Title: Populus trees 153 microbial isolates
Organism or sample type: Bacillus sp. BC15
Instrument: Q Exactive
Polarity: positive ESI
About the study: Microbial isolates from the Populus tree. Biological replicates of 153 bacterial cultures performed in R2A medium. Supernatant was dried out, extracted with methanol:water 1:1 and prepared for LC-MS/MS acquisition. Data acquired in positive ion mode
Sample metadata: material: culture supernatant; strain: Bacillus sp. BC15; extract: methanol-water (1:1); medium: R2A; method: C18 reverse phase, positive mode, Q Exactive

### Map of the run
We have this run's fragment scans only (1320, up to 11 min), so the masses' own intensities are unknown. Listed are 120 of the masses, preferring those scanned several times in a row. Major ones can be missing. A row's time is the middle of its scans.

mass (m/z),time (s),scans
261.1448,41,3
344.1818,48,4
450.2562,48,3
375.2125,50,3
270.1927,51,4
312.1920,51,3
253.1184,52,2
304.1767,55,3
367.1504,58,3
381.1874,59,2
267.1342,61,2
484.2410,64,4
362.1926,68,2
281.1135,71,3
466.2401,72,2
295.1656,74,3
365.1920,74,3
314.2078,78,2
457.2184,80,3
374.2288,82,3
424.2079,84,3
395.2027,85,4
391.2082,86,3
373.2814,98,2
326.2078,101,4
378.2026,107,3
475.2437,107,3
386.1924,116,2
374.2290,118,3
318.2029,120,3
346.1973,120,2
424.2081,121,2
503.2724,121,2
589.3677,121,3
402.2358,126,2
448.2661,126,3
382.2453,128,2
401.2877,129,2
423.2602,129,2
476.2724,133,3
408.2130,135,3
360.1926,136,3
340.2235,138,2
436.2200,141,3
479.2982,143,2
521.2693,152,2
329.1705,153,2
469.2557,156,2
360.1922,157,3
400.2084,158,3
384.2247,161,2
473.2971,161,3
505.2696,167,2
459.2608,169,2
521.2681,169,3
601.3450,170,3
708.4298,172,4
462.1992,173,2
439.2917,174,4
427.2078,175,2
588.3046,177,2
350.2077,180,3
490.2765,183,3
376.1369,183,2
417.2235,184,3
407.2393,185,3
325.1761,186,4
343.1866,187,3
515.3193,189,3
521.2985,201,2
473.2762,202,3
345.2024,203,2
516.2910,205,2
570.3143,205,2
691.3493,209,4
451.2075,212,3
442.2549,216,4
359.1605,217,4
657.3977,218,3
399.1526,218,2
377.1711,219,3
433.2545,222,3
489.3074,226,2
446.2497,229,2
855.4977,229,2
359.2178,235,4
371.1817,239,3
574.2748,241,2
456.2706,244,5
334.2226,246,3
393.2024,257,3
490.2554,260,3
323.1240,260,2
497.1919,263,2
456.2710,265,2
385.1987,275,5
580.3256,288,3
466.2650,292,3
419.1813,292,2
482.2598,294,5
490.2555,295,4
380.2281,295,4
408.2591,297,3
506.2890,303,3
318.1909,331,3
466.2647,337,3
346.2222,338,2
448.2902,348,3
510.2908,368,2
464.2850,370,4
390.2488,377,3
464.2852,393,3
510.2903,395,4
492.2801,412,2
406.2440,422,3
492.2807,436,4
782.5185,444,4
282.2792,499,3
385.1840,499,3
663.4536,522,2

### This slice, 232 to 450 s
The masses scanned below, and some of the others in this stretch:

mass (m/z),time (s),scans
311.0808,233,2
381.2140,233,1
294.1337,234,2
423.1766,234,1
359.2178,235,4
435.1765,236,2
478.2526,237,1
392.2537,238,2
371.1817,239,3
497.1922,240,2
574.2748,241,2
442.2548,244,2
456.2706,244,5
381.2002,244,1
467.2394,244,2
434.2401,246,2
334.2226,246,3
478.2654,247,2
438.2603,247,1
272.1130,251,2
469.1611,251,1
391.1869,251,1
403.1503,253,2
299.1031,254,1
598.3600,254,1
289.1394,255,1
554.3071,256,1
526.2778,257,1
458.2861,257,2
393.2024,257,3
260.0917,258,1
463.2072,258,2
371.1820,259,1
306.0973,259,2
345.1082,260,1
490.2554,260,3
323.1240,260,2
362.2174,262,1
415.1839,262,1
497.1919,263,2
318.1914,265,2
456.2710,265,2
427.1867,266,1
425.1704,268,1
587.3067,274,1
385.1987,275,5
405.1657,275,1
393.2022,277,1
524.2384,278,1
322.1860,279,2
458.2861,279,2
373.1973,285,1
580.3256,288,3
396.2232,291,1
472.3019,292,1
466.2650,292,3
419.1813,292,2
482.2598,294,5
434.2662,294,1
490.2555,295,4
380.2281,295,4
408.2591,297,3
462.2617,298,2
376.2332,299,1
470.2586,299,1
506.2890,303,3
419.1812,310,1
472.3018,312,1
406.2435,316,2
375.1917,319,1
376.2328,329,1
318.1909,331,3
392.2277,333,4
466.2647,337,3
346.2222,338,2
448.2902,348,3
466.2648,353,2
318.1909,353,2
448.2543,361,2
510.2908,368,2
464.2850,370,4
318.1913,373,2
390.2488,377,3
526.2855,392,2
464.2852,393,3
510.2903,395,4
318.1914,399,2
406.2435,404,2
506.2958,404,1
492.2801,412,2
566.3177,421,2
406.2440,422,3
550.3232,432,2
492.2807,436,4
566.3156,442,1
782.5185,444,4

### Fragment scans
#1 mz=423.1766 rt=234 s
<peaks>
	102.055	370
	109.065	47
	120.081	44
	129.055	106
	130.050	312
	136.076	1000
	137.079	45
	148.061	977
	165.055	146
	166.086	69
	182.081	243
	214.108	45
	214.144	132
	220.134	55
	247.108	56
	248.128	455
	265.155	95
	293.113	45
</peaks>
Likely formula C20H26N2O8 ([M+H]+, ion C20H27N2O8+). Estimated probability 1.00. Class: Carboxylic acids and derivatives.
Fragment ions: m/z 293.113 C14H17N2O5+ (C6H10O3 lost); m/z 265.155 C14H21N2O3+ (C6H6O5 lost); m/z 248.128 C14H18NO3+ (C6H9NO5 lost); m/z 247.108 C13H15N2O3+ (C7H12O5 lost); m/z 220.134 C13H18NO2+; m/z 214.144 C11H20NO3+; m/z 214.108 C10H16NO4+; m/z 182.081 C9H12NO3+; m/z 166.086 C9H12NO2+; m/z 165.055 C9H9O3+; m/z 148.061 C5H10NO4+; m/z 136.076 C8H10NO+; m/z 130.050 C5H8NO3+; m/z 129.055 C6H9O3+; m/z 109.065 C7H9O+; m/z 102.055 C4H8NO2+

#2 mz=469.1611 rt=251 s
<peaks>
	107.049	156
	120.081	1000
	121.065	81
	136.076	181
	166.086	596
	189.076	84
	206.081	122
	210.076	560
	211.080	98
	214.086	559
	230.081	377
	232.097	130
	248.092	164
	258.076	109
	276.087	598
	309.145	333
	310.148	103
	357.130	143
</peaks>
The ion is best explained as C24H25N2O8+.
Fragment ions: m/z 276.087 C14H14NO5+ (C10H11NO3 lost); m/z 258.076 C14H12NO4+; m/z 248.092 C13H14NO4+; m/z 232.097 C13H14NO3+; m/z 230.081 C13H12NO3+; m/z 214.086 C13H12NO2+; m/z 210.076 C10H12NO4+; m/z 206.081 C11H12NO3+; m/z 189.076 C8H13O5+; m/z 166.086 C9H12NO2+; m/z 136.076 C8H10NO+; m/z 121.065 C8H9O+; m/z 107.049 C7H7O+

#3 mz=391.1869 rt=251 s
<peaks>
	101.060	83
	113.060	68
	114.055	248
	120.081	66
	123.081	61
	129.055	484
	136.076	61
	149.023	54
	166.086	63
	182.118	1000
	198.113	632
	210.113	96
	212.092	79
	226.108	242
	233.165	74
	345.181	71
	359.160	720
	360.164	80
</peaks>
Likely formula C20H26N2O6 ([M+H]+, ion C20H27N2O6+). Estimated probability 0.97. Class: Carboxylic acids and derivatives.
Fragment ions: m/z 359.160 C19H23N2O5+ (CH4O lost); m/z 345.181 C19H25N2O4+ (CH2O2 lost); m/z 233.165 C14H21N2O+ (C6H6O5 lost); m/z 226.108 C11H16NO4+ (C9H11NO2 lost); m/z 212.092 C10H14NO4+ (C10H13NO2 lost); m/z 210.113 C11H16NO3+ (C9H11NO3 lost); m/z 198.113 C10H16NO3+ (C10H11NO3 lost); m/z 182.118 C10H16NO2+; m/z 166.086 C9H12NO2+; m/z 149.023 C8H5O3+; m/z 136.076 C8H10NO+; m/z 129.055 C6H9O3+; m/z 123.081 C8H11O+; m/z 114.055 C5H8NO2+; m/z 113.060 C6H9O2+; m/z 101.060 C5H9O2+

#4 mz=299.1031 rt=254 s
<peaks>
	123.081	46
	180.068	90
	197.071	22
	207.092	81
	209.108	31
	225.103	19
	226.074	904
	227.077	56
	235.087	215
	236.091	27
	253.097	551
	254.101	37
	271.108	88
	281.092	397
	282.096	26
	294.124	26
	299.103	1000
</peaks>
Likely formula C16H14N2O4 ([M+H]+, ion C16H15N2O4+). Estimated probability 0.99. Class: Harmala alkaloids.
Fragment ions: m/z 299.103 C16H15N2O4+ precursor; m/z 281.092 C16H13N2O3+ (H2O lost); m/z 271.108 C15H15N2O3+ (CO lost); m/z 253.097 C15H13N2O2+ (CH2O2 lost); m/z 235.087 C15H11N2O+ (CH2O2 + H2O lost); m/z 226.074 C13H10N2O2+•; m/z 207.092 C14H11N2+ (C2H4O4 lost); m/z 123.081 C8H11O+ (C8H4N2O3 lost)
Candidates for C16H14N2O4 [M+H]+, with the chance of each: 0.15 CC(Cc1nc(C(=O)O)cc2c1[nH]c1ccccc12)C(=O)O (in silico); 0.03 O=C(O)CCCc1nc(C(=O)O)cc2c1[nH]c1ccccc12 (in silico); 0.82 something else

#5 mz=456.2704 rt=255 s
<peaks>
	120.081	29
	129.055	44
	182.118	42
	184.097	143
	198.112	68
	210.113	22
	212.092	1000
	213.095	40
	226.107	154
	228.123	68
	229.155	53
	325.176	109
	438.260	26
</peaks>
Likely formula C22H37N3O7 ([M+H]+, ion C22H38N3O7+). Estimated probability 0.90.
Fragment ions: m/z 325.176 C16H25N2O5+ (C6H13NO2 lost); m/z 229.155 C11H21N2O3+; m/z 228.123 C11H18NO4+; m/z 226.107 C11H16NO4+; m/z 212.092 C10H14NO4+; m/z 198.112 C10H16NO3+; m/z 184.097 C9H14NO3+; m/z 182.118 C10H16NO2+; m/z 129.055 C6H9O3+

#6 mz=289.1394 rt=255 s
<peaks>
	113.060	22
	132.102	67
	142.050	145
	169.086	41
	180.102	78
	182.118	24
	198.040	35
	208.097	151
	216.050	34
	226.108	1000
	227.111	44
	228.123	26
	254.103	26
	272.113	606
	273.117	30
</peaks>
Composition C12H21N2O6+; not identified further. Estimated probability 1.00. Class: Carboxylic acids and derivatives.
Fragment ions: m/z 272.113 C12H18NO6+ (NH3 lost); m/z 226.108 C11H16NO4+ (CH5NO2 lost); m/z 208.097 C11H14NO3+; m/z 180.102 C10H14NO2+ (C2H7NO4 lost); m/z 169.086 C9H13O3+ (C3H8N2O3 lost); m/z 142.050 C6H8NO3+ (C6H13NO3 lost); m/z 132.102 C6H14NO2+ (C6H7NO4 lost)

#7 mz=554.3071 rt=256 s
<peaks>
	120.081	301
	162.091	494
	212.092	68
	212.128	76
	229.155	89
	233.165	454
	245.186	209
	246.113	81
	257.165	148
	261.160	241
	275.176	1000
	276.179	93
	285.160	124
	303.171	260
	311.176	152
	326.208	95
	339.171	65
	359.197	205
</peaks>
Likely formula C27H43N3O9 ([M+H]+, ion C27H44N3O9+). Estimated probability 0.97.
Fragment ions: m/z 359.197 C20H27N2O4+ (C7H17NO5 lost); m/z 326.208 C16H28N3O4+; m/z 303.171 C17H23N2O3+; m/z 285.160 C17H21N2O2+; m/z 275.176 C16H23N2O2+; m/z 261.160 C15H21N2O2+; m/z 257.165 C16H21N2O+; m/z 246.113 C14H16NO3+; m/z 245.186 C12H25N2O3+; m/z 233.165 C14H21N2O+; m/z 229.155 C11H21N2O3+; m/z 212.128 C11H18NO3+; m/z 212.092 C10H14NO4+; m/z 162.091 C10H12NO+

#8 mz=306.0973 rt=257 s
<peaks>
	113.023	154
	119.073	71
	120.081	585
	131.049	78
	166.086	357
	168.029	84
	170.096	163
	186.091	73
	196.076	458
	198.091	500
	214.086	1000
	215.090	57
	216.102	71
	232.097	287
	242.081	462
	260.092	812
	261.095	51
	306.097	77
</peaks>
Composition C15H16NO6+; not identified further. Estimated probability 1.00. Class: Carboxylic acids and derivatives.
Fragment ions: m/z 306.097 C15H16NO6+ precursor; m/z 260.092 C14H14NO4+ (CH2O2 lost); m/z 242.081 C14H12NO3+ (CH2O2 + H2O lost); m/z 232.097 C13H14NO3+ (C2H2O3 lost); m/z 216.102 C13H14NO2+ (C2H2O4 lost); m/z 214.086 C13H12NO2+ (C2H4O4 lost); m/z 198.091 C13H12NO+ (C2H4O5 lost); m/z 196.076 C13H10NO+ (C2H6O5 lost); m/z 186.091 C12H12NO+ (C3H4O5 lost); m/z 170.096 C12H12N+ (C3H4O6 lost); m/z 168.029 C7H6NO4+ (C8H10O2 lost); m/z 166.086 C9H12NO2+ (C6H4O4 lost); m/z 131.049 C9H7O+ (C6H9NO5 lost); m/z 113.023 C5H5O3+ (C10H11NO3 lost)

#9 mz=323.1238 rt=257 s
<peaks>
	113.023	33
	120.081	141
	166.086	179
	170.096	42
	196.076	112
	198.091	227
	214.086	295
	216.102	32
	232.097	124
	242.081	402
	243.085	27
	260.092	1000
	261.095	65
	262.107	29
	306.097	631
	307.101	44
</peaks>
Composition C15H19N2O6+; not identified further. Estimated probability 1.00. Class: Carboxylic acids and derivatives.
Fragment ions: m/z 306.097 C15H16NO6+ (NH3 lost); m/z 260.092 C14H14NO4+ (CH5NO2 lost); m/z 242.081 C14H12NO3+; m/z 232.097 C13H14NO3+ (C2H5NO3 lost); m/z 214.086 C13H12NO2+ (C2H7NO4 lost); m/z 198.091 C13H12NO+ (C2H7NO5 lost); m/z 196.076 C13H10NO+; m/z 170.096 C12H12N+ (C3H7NO6 lost); m/z 166.086 C9H12NO2+ (C6H7NO4 lost)

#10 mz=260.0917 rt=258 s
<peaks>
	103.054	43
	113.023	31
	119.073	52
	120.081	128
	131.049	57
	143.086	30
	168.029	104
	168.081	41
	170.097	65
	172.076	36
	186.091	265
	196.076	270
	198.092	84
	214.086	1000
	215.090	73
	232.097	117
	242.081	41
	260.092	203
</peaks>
Composition C14H14NO4+; not identified further. Estimated probability 1.00. Class: Carboxylic acids and derivatives.
Fragment ions: m/z 260.092 C14H14NO4+ precursor; m/z 242.081 C14H12NO3+ (H2O lost); m/z 232.097 C13H14NO3+ (CO lost); m/z 214.086 C13H12NO2+ (CH2O2 lost); m/z 198.092 C13H12NO+ (CH2O3 lost); m/z 196.076 C13H10NO+ (CH2O2 + H2O lost); m/z 186.091 C12H12NO+ (C2H2O3 lost); m/z 170.097 C12H12N+ (C2H2O4 lost); m/z 168.081 C12H10N+ (C2H4O4 lost); m/z 168.029 C7H6NO4+ (C7H8 lost); m/z 131.049 C9H7O+ (C5H7NO3 lost); m/z 103.054 C8H7+ (C6H7NO4 lost)

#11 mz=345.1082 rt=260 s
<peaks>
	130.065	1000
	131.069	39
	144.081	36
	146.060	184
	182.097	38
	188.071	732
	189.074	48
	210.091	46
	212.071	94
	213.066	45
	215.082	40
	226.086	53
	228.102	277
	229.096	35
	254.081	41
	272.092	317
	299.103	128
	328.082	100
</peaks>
Likely formula C17H16N2O6 ([M+H]+, ion C17H17N2O6+). Estimated probability 0.99.
Fragment ions: m/z 328.082 C17H14NO6+ (NH3 lost); m/z 299.103 C16H15N2O4+ (CH2O2 lost); m/z 272.092 C15H14NO4+ (C2H3NO2 lost); m/z 254.081 C15H12NO3+ (C2H5NO3 lost); m/z 228.102 C14H14NO2+ (C3H3NO4 lost); m/z 226.086 C14H12NO2+ (C3H5NO4 lost); m/z 215.082 C12H11N2O2+ (C5H6O4 lost); m/z 213.066 C12H9N2O2+ (C5H8O4 lost); m/z 212.071 C13H10NO2+ (C4H7NO4 lost); m/z 210.091 C14H12NO+ (C3H5NO5 lost); m/z 188.071 C11H10NO2+ (C6H7NO4 lost); m/z 146.060 C9H8NO+ (C8H9NO5 lost); m/z 130.065 C9H8N+

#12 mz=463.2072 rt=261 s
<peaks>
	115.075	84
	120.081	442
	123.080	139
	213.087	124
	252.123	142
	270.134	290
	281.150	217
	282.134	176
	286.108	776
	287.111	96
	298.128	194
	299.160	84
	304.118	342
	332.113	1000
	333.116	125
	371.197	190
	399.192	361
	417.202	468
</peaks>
Likely formula C23H30N2O8 ([M+H]+, ion C23H31N2O8+). Estimated probability 0.94. Class: Carboxylic acids and derivatives.
Fragment ions: m/z 417.202 C22H29N2O6+ (CH2O2 lost); m/z 399.192 C22H27N2O5+ (CH2O2 + H2O lost); m/z 371.197 C21H27N2O4+ (C2H4O4 lost); m/z 332.113 C17H18NO6+ (C6H13NO2 lost); m/z 304.118 C16H18NO5+ (C7H13NO3 lost); m/z 299.160 C14H23N2O5+ (C9H8O3 lost); m/z 298.128 C14H20NO6+ (C9H11NO2 lost); m/z 286.108 C16H16NO4+ (C7H15NO4 lost); m/z 282.134 C14H20NO5+ (C9H11NO3 lost); m/z 281.150 C14H21N2O4+ (C9H10O4 lost); m/z 270.134 C13H20NO5+ (C10H11NO3 lost); m/z 252.123 C13H18NO4+; m/z 213.087 C9H13N2O4+; m/z 123.080 C8H11O+; m/z 115.075 C6H11O2+

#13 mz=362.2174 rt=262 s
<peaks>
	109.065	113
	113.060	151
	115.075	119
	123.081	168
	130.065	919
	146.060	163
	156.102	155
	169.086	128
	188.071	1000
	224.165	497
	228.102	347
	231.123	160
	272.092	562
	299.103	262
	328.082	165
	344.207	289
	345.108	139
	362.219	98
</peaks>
Likely formula C17H31NO7 ([M+H]+, ion C17H32NO7+). Estimated probability 0.90.
Fragment ions: m/z 362.219 C17H32NO7+ precursor; m/z 344.207 C17H30NO6+ (H2O lost); m/z 231.123 C11H19O5+ (C6H13NO2 lost); m/z 224.165 C13H22NO2+ (C4H10O5 lost); m/z 188.071 C11H10NO2+; m/z 169.086 C9H13O3+ (C8H19NO4 lost); m/z 156.102 C8H14NO2+; m/z 146.060 C9H8NO+; m/z 130.065 C9H8N+; m/z 123.081 C8H11O+; m/z 115.075 C6H11O2+; m/z 113.060 C6H9O2+; m/z 109.065 C7H9O+

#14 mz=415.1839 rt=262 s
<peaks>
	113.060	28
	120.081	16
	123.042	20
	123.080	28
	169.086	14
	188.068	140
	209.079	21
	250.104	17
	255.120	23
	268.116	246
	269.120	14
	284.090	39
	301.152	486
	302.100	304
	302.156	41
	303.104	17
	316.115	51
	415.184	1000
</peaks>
Likely formula C20H28N2O6 ([M+Na]+, ion C20H28N2NaO6+). Estimated probability 0.97.
Fragment ions: m/z 415.184 C20H28N2NaO6+ precursor; m/z 316.115 C15H19NNaO5+ (C5H9NO lost); m/z 302.100 C14H17NNaO5+ (C6H11NO lost); m/z 301.152 C15H22N2NaO3+ (C5H6O3 lost); m/z 284.090 C14H15NNaO4+ (C6H13NO2 lost); m/z 268.116 C11H19NNaO5+ (C9H9NO lost); m/z 255.120 C11H20NaO5+ (C9H8N2O lost); m/z 209.079 C9H14NaO4+; m/z 188.068 C9H11NNaO2+; m/z 123.080 C8H11O+; m/z 123.042 C5H8NaO2+; m/z 113.060 C6H9O2+
Candidates for C20H28N2O6 [M+Na]+, with the chance of each: 0.09 CC(C)CC(NC(=O)C(Cc1ccccc1)NC(=O)CCCC(=O)O)C(=O)O (in silico); 0.05 CC(C)CC(NC(=O)CCCC(=O)O)C(=O)NC(Cc1ccccc1)C(=O)O (in silico); 0.86 something else

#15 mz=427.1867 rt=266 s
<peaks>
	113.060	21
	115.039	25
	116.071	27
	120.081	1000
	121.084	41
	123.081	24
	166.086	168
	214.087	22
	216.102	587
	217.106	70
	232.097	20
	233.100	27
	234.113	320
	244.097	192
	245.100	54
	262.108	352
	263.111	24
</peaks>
Likely formula C23H26N2O6 ([M+H]+, ion C23H27N2O6+). Estimated probability 0.97. Class: Carboxylic acids and derivatives.
Fragment ions: m/z 262.108 C14H16NO4+ (C9H11NO2 lost); m/z 244.097 C14H14NO3+ (C9H13NO3 lost); m/z 234.113 C13H16NO3+ (C10H11NO3 lost); m/z 216.102 C13H14NO2+; m/z 166.086 C9H12NO2+

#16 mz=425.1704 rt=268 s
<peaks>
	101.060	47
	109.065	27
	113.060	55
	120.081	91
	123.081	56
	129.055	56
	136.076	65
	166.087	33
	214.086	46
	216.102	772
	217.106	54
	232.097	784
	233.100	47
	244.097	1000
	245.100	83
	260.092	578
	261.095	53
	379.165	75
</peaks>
Composition C23H25N2O6+; not identified further. Estimated probability 0.94.
Fragment ions: m/z 379.165 C22H23N2O4+ (CH2O2 lost); m/z 260.092 C14H14NO4+ (C9H11NO2 lost); m/z 244.097 C14H14NO3+ (C9H11NO3 lost); m/z 232.097 C13H14NO3+ (C10H11NO3 lost); m/z 216.102 C13H14NO2+; m/z 214.086 C13H12NO2+; m/z 136.076 C8H10NO+; m/z 129.055 C6H9O3+; m/z 123.081 C8H11O+; m/z 113.060 C6H9O2+; m/z 101.060 C5H9O2+

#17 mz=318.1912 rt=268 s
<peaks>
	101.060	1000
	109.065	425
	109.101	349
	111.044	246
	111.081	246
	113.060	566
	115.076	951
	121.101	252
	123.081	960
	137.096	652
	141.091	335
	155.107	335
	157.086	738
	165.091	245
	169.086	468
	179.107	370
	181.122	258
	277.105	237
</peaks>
Composition C15H28NO6+; not identified further. Estimated probability 0.91.
Fragment ions: m/z 181.122 C11H17O2+ (C4H11NO4 lost); m/z 169.086 C9H13O3+ (C6H15NO3 lost); m/z 165.091 C10H13O2+; m/z 157.086 C8H13O3+ (C7H15NO3 lost); m/z 155.107 C9H15O2+ (C6H13NO4 lost); m/z 141.091 C8H13O2+ (C7H15NO4 lost); m/z 137.096 C9H13O+ (C6H15NO5 lost); m/z 123.081 C8H11O+ (C7H17NO5 lost); m/z 121.101 C9H13+ (C6H15NO6 lost); m/z 115.076 C6H11O2+; m/z 113.060 C6H9O2+; m/z 111.081 C7H11O+; m/z 111.044 C6H7O2+; m/z 109.101 C8H13+; m/z 109.065 C7H9O+; m/z 101.060 C5H9O2+

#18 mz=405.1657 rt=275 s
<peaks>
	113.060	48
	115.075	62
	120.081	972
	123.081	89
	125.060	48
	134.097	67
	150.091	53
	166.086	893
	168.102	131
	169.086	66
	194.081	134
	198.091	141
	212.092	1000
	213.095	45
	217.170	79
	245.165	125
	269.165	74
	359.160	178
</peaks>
Likely formula C20H24N2O7 ([M+H]+, ion C20H25N2O7+). Estimated probability 0.86.
Fragment ions: m/z 359.160 C19H23N2O5+ (CH2O2 lost); m/z 269.165 C17H21N2O+ (C3H4O6 lost); m/z 245.165 C15H21N2O+ (C5H4O6 lost); m/z 217.170 C14H21N2+ (C6H4O7 lost); m/z 212.092 C10H14NO4+ (C10H11NO3 lost); m/z 198.091 C13H12NO+; m/z 194.081 C10H12NO3+; m/z 169.086 C9H13O3+; m/z 168.102 C9H14NO2+; m/z 166.086 C9H12NO2+; m/z 150.091 C9H12NO+; m/z 134.097 C9H12N+; m/z 125.060 C7H9O2+; m/z 123.081 C8H11O+; m/z 115.075 C6H11O2+; m/z 113.060 C6H9O2+

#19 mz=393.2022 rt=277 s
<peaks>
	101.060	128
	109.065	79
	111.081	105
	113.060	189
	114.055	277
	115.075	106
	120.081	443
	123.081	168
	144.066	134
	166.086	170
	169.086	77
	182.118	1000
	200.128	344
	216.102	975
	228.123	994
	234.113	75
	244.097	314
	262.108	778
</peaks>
Likely formula C20H28N2O6 ([M+H]+, ion C20H29N2O6+). Estimated probability 0.98. Class: Carboxylic acids and derivatives.
Fragment ions: m/z 262.108 C14H16NO4+ (C6H13NO2 lost); m/z 244.097 C14H14NO3+ (C6H15NO3 lost); m/z 234.113 C13H16NO3+ (C7H13NO3 lost); m/z 228.123 C11H18NO4+ (C9H11NO2 lost); m/z 216.102 C13H14NO2+ (C7H15NO4 lost); m/z 200.128 C10H18NO3+ (C10H11NO3 lost); m/z 182.118 C10H16NO2+; m/z 169.086 C9H13O3+; m/z 166.086 C9H12NO2+; m/z 144.066 C6H10NO3+; m/z 123.081 C8H11O+; m/z 115.075 C6H11O2+; m/z 114.055 C5H8NO2+; m/z 113.060 C6H9O2+; m/z 111.081 C7H11O+; m/z 109.065 C7H9O+; m/z 101.060 C5H9O2+

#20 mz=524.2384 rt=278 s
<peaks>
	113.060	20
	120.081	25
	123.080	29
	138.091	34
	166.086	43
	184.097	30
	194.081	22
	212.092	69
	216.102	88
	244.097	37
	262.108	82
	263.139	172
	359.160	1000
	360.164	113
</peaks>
Likely formula C28H33N3O7 ([M+H]+, ion C28H34N3O7+). Estimated probability 0.96. Class: Carboxylic acids and derivatives.
Fragment ions: m/z 359.160 C19H23N2O5+ (C9H11NO2 lost); m/z 263.139 C14H19N2O3+; m/z 262.108 C14H16NO4+; m/z 216.102 C13H14NO2+; m/z 212.092 C10H14NO4+; m/z 166.086 C9H12NO2+

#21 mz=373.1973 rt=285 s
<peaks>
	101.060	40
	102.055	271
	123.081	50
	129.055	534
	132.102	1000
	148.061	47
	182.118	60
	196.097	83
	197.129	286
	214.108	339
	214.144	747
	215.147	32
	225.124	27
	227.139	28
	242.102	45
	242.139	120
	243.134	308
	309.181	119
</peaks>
Likely formula C17H28N2O7 ([M+H]+, ion C17H29N2O7+). Estimated probability 0.98.
Fragment ions: m/z 309.181 C16H25N2O4+ (CH2O2 + H2O lost); m/z 243.134 C11H19N2O4+ (C6H10O3 lost); m/z 242.139 C12H20NO4+ (C5H9NO3 lost); m/z 242.102 C11H16NO5+ (C6H13NO2 lost); m/z 214.144 C11H20NO3+ (C6H9NO4 lost); m/z 214.108 C10H16NO4+ (C7H13NO3 lost); m/z 197.129 C10H17N2O2+ (C7H12O5 lost); m/z 196.097 C10H14NO3+ (C7H15NO4 lost); m/z 182.118 C10H16NO2+ (C7H13NO5 lost); m/z 148.061 C5H10NO4+; m/z 132.102 C6H14NO2+; m/z 129.055 C6H9O3+; m/z 123.081 C8H11O+; m/z 102.055 C4H8NO2+

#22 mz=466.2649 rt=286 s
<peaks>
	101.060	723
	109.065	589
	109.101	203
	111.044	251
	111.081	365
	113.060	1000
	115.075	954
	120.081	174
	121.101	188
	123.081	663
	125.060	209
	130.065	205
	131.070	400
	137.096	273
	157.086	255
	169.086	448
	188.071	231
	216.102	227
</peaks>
Composition C21H40NO10+; not identified further. Estimated probability 0.92.
Fragment ions: m/z 216.102 C13H14NO2+; m/z 188.071 C11H10NO2+; m/z 169.086 C9H13O3+; m/z 157.086 C8H13O3+; m/z 137.096 C9H13O+; m/z 131.070 C6H11O3+; m/z 125.060 C7H9O2+; m/z 123.081 C8H11O+; m/z 121.101 C9H13+; m/z 115.075 C6H11O2+; m/z 113.060 C6H9O2+; m/z 111.081 C7H11O+; m/z 111.044 C6H7O2+; m/z 109.101 C8H13+; m/z 109.065 C7H9O+; m/z 101.060 C5H9O2+

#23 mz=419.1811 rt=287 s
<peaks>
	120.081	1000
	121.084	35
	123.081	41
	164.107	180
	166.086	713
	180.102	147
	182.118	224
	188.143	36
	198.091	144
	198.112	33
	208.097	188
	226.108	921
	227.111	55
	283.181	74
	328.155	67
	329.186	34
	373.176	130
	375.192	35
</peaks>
Composition C21H27N2O7+; not identified further. Estimated probability 0.91.
Fragment ions: m/z 373.176 C20H25N2O5+ (CH2O2 lost); m/z 328.155 C19H22NO4+ (C2H5NO3 lost); m/z 283.181 C18H23N2O+ (C3H4O6 lost); m/z 226.108 C11H16NO4+ (C10H11NO3 lost); m/z 208.097 C11H14NO3+; m/z 198.091 C13H12NO+; m/z 182.118 C10H16NO2+; m/z 180.102 C10H14NO2+; m/z 166.086 C9H12NO2+; m/z 164.107 C10H14NO+; m/z 123.081 C8H11O+

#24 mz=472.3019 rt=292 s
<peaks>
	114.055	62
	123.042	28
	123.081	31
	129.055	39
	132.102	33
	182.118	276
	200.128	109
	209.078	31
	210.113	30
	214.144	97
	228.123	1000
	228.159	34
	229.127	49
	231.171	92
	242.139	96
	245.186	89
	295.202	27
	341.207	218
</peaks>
Likely formula C23H41N3O7 ([M+H]+, ion C23H42N3O7+). Estimated probability 0.93. Class: Carboxylic acids and derivatives.
Fragment ions: m/z 341.207 C17H29N2O5+ (C6H13NO2 lost); m/z 245.186 C12H25N2O3+; m/z 242.139 C12H20NO4+; m/z 231.171 C11H23N2O3+; m/z 228.123 C11H18NO4+; m/z 214.144 C11H20NO3+; m/z 200.128 C10H18NO3+; m/z 182.118 C10H16NO2+; m/z 114.055 C5H8NO2+

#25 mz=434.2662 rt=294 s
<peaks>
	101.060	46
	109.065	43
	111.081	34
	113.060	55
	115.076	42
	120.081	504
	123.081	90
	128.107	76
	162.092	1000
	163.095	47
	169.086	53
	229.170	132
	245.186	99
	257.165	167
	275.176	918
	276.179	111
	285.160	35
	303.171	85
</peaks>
Likely formula C23H35N3O5 ([M+H]+, ion C23H36N3O5+). Estimated probability 0.98.
Fragment ions: m/z 303.171 C17H23N2O3+ (C6H13NO2 lost); m/z 275.176 C16H23N2O2+ (C7H13NO3 lost); m/z 257.165 C16H21N2O+ (C7H15NO4 lost); m/z 245.186 C12H25N2O3+ (C11H11NO2 lost); m/z 229.170 C15H21N2+; m/z 169.086 C9H13O3+; m/z 162.092 C10H12NO+; m/z 128.107 C7H14NO+; m/z 123.081 C8H11O+; m/z 115.076 C6H11O2+; m/z 113.060 C6H9O2+; m/z 109.065 C7H9O+; m/z 101.060 C5H9O2+

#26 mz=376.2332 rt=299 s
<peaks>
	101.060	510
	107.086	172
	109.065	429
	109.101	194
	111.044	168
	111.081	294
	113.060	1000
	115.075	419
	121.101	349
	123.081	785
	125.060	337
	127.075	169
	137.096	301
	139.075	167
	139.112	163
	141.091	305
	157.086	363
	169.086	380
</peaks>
Likely formula C18H30O7 ([M+NH4]+, ion C18H34NO7+). Estimated probability 0.96.
Fragment ions: m/z 169.086 C9H13O3+; m/z 157.086 C8H13O3+; m/z 141.091 C8H13O2+; m/z 139.112 C9H15O+; m/z 139.075 C8H11O2+; m/z 137.096 C9H13O+; m/z 127.075 C7H11O2+; m/z 125.060 C7H9O2+; m/z 123.081 C8H11O+; m/z 121.101 C9H13+; m/z 115.075 C6H11O2+; m/z 113.060 C6H9O2+; m/z 111.081 C7H11O+; m/z 111.044 C6H7O2+; m/z 109.101 C8H13+; m/z 109.065 C7H9O+; m/z 107.086 C8H11+; m/z 101.060 C5H9O2+

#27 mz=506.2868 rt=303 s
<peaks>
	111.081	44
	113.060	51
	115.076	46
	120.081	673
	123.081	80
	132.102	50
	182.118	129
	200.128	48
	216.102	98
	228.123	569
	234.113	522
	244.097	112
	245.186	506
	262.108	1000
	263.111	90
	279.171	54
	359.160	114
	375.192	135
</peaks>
Likely formula C26H39N3O7 ([M+H]+, ion C26H40N3O7+). Estimated probability 0.90.
Fragment ions: m/z 375.192 C20H27N2O5+ (C6H13NO2 lost); m/z 359.160 C19H23N2O5+ (C7H17NO2 lost); m/z 279.171 C15H23N2O3+; m/z 262.108 C14H16NO4+; m/z 245.186 C12H25N2O3+; m/z 244.097 C14H14NO3+; m/z 234.113 C13H16NO3+; m/z 228.123 C11H18NO4+; m/z 216.102 C13H14NO2+; m/z 200.128 C10H18NO3+; m/z 182.118 C10H16NO2+; m/z 132.102 C6H14NO2+; m/z 123.081 C8H11O+; m/z 115.076 C6H11O2+; m/z 113.060 C6H9O2+; m/z 111.081 C7H11O+

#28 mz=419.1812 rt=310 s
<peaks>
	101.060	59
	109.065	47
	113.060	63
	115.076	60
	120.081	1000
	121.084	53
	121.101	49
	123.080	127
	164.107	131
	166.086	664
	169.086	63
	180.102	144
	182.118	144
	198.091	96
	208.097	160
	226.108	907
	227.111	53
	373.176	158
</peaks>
Likely formula C21H26N2O7 ([M+H]+, ion C21H27N2O7+). Estimated probability 0.84. Class: Carboxylic acids and derivatives.
Fragment ions: m/z 373.176 C20H25N2O5+ (CH2O2 lost); m/z 226.108 C11H16NO4+ (C10H11NO3 lost); m/z 208.097 C11H14NO3+; m/z 198.091 C13H12NO+; m/z 182.118 C10H16NO2+; m/z 180.102 C10H14NO2+; m/z 169.086 C9H13O3+; m/z 166.086 C9H12NO2+; m/z 164.107 C10H14NO+; m/z 123.080 C8H11O+; m/z 121.101 C9H13+; m/z 115.076 C6H11O2+; m/z 113.060 C6H9O2+; m/z 109.065 C7H9O+; m/z 101.060 C5H9O2+

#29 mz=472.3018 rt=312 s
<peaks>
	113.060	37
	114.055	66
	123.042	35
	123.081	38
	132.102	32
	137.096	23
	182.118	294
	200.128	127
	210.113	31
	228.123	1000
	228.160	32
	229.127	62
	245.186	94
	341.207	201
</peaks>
Likely formula C23H41N3O7 ([M+H]+, ion C23H42N3O7+). Estimated probability 0.95. Class: Carboxylic acids and derivatives.
Fragment ions: m/z 341.207 C17H29N2O5+ (C6H13NO2 lost); m/z 245.186 C12H25N2O3+; m/z 228.123 C11H18NO4+; m/z 200.128 C10H18NO3+; m/z 182.118 C10H16NO2+; m/z 114.055 C5H8NO2+

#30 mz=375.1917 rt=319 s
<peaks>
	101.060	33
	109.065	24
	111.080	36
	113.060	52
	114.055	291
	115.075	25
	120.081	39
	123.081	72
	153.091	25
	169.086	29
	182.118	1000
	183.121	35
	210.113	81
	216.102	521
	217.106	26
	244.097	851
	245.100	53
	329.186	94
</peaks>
Likely formula C20H26N2O5 ([M+H]+, ion C20H27N2O5+). Estimated probability 0.79. Class: Carboxylic acids and derivatives.
Fragment ions: m/z 329.186 C19H25N2O3+ (CH2O2 lost); m/z 244.097 C14H14NO3+ (C6H13NO2 lost); m/z 216.102 C13H14NO2+ (C7H13NO3 lost); m/z 210.113 C11H16NO3+ (C9H11NO2 lost); m/z 182.118 C10H16NO2+ (C10H11NO3 lost); m/z 123.081 C8H11O+; m/z 114.055 C5H8NO2+; m/z 113.060 C6H9O2+

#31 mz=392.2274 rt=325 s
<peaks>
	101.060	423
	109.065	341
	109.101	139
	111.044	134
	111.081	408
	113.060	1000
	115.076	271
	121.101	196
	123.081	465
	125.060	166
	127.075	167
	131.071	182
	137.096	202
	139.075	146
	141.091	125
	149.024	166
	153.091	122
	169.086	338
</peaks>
Likely formula C18H30O8 ([M+NH4]+, ion C18H34NO8+). Estimated probability 0.90.
Fragment ions: m/z 169.086 C9H13O3+; m/z 153.091 C9H13O2+; m/z 149.024 C8H5O3+; m/z 141.091 C8H13O2+; m/z 139.075 C8H11O2+; m/z 137.096 C9H13O+; m/z 131.071 C6H11O3+; m/z 127.075 C7H11O2+; m/z 125.060 C7H9O2+; m/z 123.081 C8H11O+; m/z 121.101 C9H13+; m/z 115.076 C6H11O2+; m/z 113.060 C6H9O2+; m/z 111.081 C7H11O+; m/z 111.044 C6H7O2+; m/z 109.101 C8H13+; m/z 109.065 C7H9O+; m/z 101.060 C5H9O2+

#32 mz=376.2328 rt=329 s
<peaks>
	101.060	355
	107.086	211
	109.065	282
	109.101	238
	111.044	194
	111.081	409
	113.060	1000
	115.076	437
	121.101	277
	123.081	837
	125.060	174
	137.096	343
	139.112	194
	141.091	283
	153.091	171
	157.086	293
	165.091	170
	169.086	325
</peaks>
Likely formula C18H30O7 ([M+NH4]+, ion C18H34NO7+). Estimated probability 0.95.
Fragment ions: m/z 169.086 C9H13O3+; m/z 165.091 C10H13O2+; m/z 157.086 C8H13O3+; m/z 153.091 C9H13O2+; m/z 141.091 C8H13O2+; m/z 139.112 C9H15O+; m/z 137.096 C9H13O+; m/z 125.060 C7H9O2+; m/z 123.081 C8H11O+; m/z 121.101 C9H13+; m/z 115.076 C6H11O2+; m/z 113.060 C6H9O2+; m/z 111.081 C7H11O+; m/z 111.044 C6H7O2+; m/z 109.101 C8H13+; m/z 109.065 C7H9O+; m/z 107.086 C8H11+; m/z 101.060 C5H9O2+

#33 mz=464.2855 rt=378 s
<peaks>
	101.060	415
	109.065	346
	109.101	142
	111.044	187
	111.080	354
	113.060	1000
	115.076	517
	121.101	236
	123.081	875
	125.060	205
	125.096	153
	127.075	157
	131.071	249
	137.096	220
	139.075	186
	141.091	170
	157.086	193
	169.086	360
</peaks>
Likely formula C22H38O9 ([M+NH4]+, ion C22H42NO9+). Estimated probability 0.90.
Fragment ions: m/z 169.086 C9H13O3+; m/z 157.086 C8H13O3+; m/z 141.091 C8H13O2+; m/z 139.075 C8H11O2+; m/z 137.096 C9H13O+; m/z 131.071 C6H11O3+; m/z 127.075 C7H11O2+; m/z 125.096 C8H13O+; m/z 125.060 C7H9O2+; m/z 123.081 C8H11O+; m/z 121.101 C9H13+; m/z 115.076 C6H11O2+; m/z 113.060 C6H9O2+; m/z 111.080 C7H11O+; m/z 111.044 C6H7O2+; m/z 109.101 C8H13+; m/z 109.065 C7H9O+; m/z 101.060 C5H9O2+

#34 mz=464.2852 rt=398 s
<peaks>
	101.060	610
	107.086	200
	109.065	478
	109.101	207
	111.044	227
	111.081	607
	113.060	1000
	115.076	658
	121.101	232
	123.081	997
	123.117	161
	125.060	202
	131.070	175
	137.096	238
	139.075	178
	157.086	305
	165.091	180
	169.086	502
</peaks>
Likely formula C22H38O9 ([M+NH4]+, ion C22H42NO9+). Estimated probability 0.90.
Fragment ions: m/z 169.086 C9H13O3+; m/z 165.091 C10H13O2+; m/z 157.086 C8H13O3+; m/z 139.075 C8H11O2+; m/z 137.096 C9H13O+; m/z 131.070 C6H11O3+; m/z 125.060 C7H9O2+; m/z 123.117 C9H15+; m/z 123.081 C8H11O+; m/z 121.101 C9H13+; m/z 115.076 C6H11O2+; m/z 113.060 C6H9O2+; m/z 111.081 C7H11O+; m/z 111.044 C6H7O2+; m/z 109.101 C8H13+; m/z 109.065 C7H9O+; m/z 107.086 C8H11+; m/z 101.060 C5H9O2+

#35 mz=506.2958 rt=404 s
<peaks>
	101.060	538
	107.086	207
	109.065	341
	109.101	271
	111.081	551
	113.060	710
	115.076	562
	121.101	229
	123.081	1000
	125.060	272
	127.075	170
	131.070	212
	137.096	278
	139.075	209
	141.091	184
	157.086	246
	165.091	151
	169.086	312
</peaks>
Composition C24H44NO10+; not identified further. Estimated probability 0.97.
Fragment ions: m/z 169.086 C9H13O3+; m/z 165.091 C10H13O2+; m/z 157.086 C8H13O3+; m/z 141.091 C8H13O2+; m/z 139.075 C8H11O2+; m/z 137.096 C9H13O+; m/z 131.070 C6H11O3+; m/z 127.075 C7H11O2+; m/z 125.060 C7H9O2+; m/z 123.081 C8H11O+; m/z 121.101 C9H13+; m/z 115.076 C6H11O2+; m/z 113.060 C6H9O2+; m/z 111.081 C7H11O+; m/z 109.101 C8H13+; m/z 109.065 C7H9O+; m/z 107.086 C8H11+; m/z 101.060 C5H9O2+

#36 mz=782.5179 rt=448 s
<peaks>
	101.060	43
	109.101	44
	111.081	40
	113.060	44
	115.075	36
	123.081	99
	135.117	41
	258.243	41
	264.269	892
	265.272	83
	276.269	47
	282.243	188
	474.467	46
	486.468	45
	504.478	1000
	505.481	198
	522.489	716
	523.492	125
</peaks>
Lipid PI-Cer 33:1;O3 (C39H76NO12P, [M+H]+); chains and positions are not fixed. Estimated probability 0.93.
Fragment ions: m/z 522.489 C33H64NO3+; m/z 504.478 C33H62NO2+; m/z 486.468 C33H60NO+; m/z 474.467 C32H60NO+; m/z 282.243 C17H32NO2+; m/z 276.269 C19H34N+; m/z 264.269 C18H34N+; m/z 258.243 C15H32NO2+; m/z 135.117 C10H15+; m/z 123.081 C8H11O+; m/z 113.060 C6H9O2+; m/z 109.101 C8H13+; m/z 101.060 C5H9O2+

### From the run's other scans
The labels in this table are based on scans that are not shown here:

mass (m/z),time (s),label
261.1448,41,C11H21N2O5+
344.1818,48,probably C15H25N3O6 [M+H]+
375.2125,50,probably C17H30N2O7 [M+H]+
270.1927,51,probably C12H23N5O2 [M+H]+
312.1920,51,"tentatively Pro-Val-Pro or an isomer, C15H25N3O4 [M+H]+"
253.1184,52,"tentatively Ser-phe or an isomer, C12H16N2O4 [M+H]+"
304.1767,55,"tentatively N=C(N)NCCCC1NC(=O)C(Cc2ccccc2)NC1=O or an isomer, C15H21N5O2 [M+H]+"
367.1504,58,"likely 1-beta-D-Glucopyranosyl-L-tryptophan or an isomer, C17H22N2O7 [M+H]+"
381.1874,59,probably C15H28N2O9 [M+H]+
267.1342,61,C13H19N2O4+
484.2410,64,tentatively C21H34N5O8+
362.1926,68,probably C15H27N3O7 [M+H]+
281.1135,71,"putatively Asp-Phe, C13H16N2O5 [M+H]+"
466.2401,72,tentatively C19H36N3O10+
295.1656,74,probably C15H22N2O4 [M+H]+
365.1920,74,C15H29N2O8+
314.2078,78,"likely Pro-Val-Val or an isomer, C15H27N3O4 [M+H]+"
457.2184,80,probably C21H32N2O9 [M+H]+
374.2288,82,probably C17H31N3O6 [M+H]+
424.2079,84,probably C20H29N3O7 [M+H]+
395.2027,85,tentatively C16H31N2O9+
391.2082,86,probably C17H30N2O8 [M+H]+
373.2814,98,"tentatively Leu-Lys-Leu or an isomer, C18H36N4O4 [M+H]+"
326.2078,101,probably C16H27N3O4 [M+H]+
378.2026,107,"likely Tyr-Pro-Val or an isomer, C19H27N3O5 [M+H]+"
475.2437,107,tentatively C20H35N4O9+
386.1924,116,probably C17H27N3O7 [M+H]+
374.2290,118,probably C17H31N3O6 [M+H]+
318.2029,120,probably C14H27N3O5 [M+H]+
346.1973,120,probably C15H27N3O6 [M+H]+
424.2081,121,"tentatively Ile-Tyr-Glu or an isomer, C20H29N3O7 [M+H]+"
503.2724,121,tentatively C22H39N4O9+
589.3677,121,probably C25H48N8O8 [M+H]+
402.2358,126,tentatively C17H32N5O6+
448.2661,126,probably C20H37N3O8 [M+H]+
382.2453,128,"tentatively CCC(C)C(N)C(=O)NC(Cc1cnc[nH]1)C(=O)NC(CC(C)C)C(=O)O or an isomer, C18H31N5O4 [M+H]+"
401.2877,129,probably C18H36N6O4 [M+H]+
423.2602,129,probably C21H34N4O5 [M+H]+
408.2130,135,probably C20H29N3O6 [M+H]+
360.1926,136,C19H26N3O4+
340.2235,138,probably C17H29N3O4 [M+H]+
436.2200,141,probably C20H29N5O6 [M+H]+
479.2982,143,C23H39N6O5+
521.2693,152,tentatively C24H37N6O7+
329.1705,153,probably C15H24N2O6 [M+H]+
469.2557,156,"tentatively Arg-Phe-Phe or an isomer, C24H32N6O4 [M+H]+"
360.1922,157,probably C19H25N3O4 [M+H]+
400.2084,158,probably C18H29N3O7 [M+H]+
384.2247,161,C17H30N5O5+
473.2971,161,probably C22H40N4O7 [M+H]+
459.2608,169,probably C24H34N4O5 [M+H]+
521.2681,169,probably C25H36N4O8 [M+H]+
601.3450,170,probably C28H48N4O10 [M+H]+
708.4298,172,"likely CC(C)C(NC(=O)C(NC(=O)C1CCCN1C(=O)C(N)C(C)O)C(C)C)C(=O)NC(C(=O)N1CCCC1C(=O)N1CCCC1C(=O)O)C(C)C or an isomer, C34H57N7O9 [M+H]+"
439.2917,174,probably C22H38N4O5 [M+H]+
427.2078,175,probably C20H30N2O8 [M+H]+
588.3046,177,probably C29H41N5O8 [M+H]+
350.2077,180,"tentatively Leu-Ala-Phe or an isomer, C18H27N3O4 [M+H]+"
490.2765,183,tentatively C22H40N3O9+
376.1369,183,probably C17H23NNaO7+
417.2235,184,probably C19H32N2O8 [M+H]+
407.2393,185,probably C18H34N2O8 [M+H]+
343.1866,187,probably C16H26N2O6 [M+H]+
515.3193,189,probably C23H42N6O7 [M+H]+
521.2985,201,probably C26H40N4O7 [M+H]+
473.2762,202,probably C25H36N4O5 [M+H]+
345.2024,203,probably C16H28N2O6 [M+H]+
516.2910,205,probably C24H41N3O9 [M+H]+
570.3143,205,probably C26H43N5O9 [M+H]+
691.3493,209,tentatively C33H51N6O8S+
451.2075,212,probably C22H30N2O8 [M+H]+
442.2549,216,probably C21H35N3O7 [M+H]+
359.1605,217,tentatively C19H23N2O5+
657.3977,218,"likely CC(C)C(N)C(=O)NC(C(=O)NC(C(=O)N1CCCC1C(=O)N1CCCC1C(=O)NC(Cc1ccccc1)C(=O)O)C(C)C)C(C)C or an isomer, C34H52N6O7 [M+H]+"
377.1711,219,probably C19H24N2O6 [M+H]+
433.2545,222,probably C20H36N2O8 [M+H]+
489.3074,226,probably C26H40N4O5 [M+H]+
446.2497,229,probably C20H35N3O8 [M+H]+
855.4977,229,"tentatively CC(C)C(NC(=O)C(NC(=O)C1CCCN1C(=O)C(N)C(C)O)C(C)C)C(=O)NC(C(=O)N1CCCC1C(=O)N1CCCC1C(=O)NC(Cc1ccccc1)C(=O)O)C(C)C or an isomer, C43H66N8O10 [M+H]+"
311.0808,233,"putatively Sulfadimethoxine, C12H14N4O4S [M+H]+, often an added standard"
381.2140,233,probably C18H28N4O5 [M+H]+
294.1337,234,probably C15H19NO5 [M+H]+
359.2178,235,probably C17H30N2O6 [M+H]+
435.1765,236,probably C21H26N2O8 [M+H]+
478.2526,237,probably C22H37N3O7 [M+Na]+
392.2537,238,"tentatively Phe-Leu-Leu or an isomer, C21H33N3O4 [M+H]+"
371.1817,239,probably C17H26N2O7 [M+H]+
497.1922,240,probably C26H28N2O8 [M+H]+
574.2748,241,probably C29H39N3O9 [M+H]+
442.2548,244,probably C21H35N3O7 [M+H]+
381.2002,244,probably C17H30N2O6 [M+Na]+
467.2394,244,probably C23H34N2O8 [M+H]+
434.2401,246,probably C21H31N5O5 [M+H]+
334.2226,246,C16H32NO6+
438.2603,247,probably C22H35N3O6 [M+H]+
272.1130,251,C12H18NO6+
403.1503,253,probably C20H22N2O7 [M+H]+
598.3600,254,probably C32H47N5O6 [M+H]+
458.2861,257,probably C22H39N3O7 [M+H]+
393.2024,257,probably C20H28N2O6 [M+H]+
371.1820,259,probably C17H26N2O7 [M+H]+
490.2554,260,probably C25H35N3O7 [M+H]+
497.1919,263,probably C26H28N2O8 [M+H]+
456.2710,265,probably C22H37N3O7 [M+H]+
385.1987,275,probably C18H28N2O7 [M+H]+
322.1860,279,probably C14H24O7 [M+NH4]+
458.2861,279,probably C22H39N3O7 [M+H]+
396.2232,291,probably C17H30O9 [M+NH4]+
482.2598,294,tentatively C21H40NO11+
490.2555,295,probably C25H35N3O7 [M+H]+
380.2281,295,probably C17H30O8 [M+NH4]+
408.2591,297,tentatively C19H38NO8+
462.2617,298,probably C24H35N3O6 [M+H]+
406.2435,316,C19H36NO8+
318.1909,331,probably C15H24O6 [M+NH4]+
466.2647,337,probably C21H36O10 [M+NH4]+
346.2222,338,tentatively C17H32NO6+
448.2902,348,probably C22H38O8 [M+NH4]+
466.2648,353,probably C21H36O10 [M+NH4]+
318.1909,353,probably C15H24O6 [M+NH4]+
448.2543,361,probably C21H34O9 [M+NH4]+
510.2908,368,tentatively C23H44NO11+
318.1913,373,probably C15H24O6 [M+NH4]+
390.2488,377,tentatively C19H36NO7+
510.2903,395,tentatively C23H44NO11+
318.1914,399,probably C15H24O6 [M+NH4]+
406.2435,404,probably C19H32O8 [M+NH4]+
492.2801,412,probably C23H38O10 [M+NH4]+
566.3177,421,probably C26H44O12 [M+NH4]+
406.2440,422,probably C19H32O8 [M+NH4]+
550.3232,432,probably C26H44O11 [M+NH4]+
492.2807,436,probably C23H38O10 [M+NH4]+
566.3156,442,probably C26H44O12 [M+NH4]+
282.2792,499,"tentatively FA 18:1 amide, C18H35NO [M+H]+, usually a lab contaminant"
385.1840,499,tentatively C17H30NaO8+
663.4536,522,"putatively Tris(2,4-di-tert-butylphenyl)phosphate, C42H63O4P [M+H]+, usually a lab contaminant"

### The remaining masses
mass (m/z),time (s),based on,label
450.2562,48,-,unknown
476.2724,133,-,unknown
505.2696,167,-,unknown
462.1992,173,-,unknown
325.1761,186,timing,probably [M+H-H2O]+ of the molecule that gives 343.1866 (C16H26N2O6)
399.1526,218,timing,probably [M+Na]+ of the molecule that gives 377.1711 (C19H24N2O6)
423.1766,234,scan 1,probably C20H26N2O8 [M+H]+
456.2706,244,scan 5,probably C22H37N3O7 [M+H]+
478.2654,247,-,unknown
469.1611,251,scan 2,C24H25N2O8+
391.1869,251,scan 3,probably C20H26N2O6 [M+H]+
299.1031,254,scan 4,probably C16H14N2O4 [M+H]+
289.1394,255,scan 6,C12H21N2O6+
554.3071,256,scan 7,probably C27H43N3O9 [M+H]+
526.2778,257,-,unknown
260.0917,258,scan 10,C14H14NO4+
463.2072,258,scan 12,probably C23H30N2O8 [M+H]+
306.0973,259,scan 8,C15H16NO6+
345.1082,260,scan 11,probably C17H16N2O6 [M+H]+
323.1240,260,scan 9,C15H19N2O6+
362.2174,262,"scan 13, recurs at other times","probably C17H31NO7 [M+H]+ (perhaps background, or a peak's tail)"
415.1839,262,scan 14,probably C20H28N2O6 [M+Na]+
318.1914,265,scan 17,C15H28NO6+
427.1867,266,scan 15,probably C23H26N2O6 [M+H]+
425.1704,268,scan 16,C23H25N2O6+
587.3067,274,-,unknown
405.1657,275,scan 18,probably C20H24N2O7 [M+H]+
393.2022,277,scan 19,probably C20H28N2O6 [M+H]+
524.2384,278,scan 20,probably C28H33N3O7 [M+H]+
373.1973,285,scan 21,probably C17H28N2O7 [M+H]+
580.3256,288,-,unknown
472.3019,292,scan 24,probably C23H41N3O7 [M+H]+
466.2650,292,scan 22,C21H40NO10+
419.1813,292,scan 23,C21H27N2O7+
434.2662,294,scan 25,probably C23H35N3O5 [M+H]+
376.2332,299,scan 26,probably C18H30O7 [M+NH4]+
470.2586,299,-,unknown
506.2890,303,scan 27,probably C26H39N3O7 [M+H]+
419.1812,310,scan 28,probably C21H26N2O7 [M+H]+
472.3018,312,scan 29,probably C23H41N3O7 [M+H]+
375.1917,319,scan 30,probably C20H26N2O5 [M+H]+
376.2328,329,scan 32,probably C18H30O7 [M+NH4]+
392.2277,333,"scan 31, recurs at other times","probably C18H30O8 [M+NH4]+ (perhaps background, or a peak's tail)"
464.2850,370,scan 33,probably C22H38O9 [M+NH4]+
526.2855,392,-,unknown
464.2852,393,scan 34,probably C22H38O9 [M+NH4]+
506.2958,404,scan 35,C24H44NO10+
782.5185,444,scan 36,"PI-Cer 33:1;O3, C39H76NO12P [M+H]+"

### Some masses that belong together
- At 187 s, 2 masses probably come from one molecule, C16H26N2O6: 343.1866 [M+H]+ and 325.1761 [M+H-H2O]+.
- At 219 s, 2 masses probably come from one molecule, C19H24N2O6: 377.1711 [M+H]+ and 399.1526 [M+Na]+.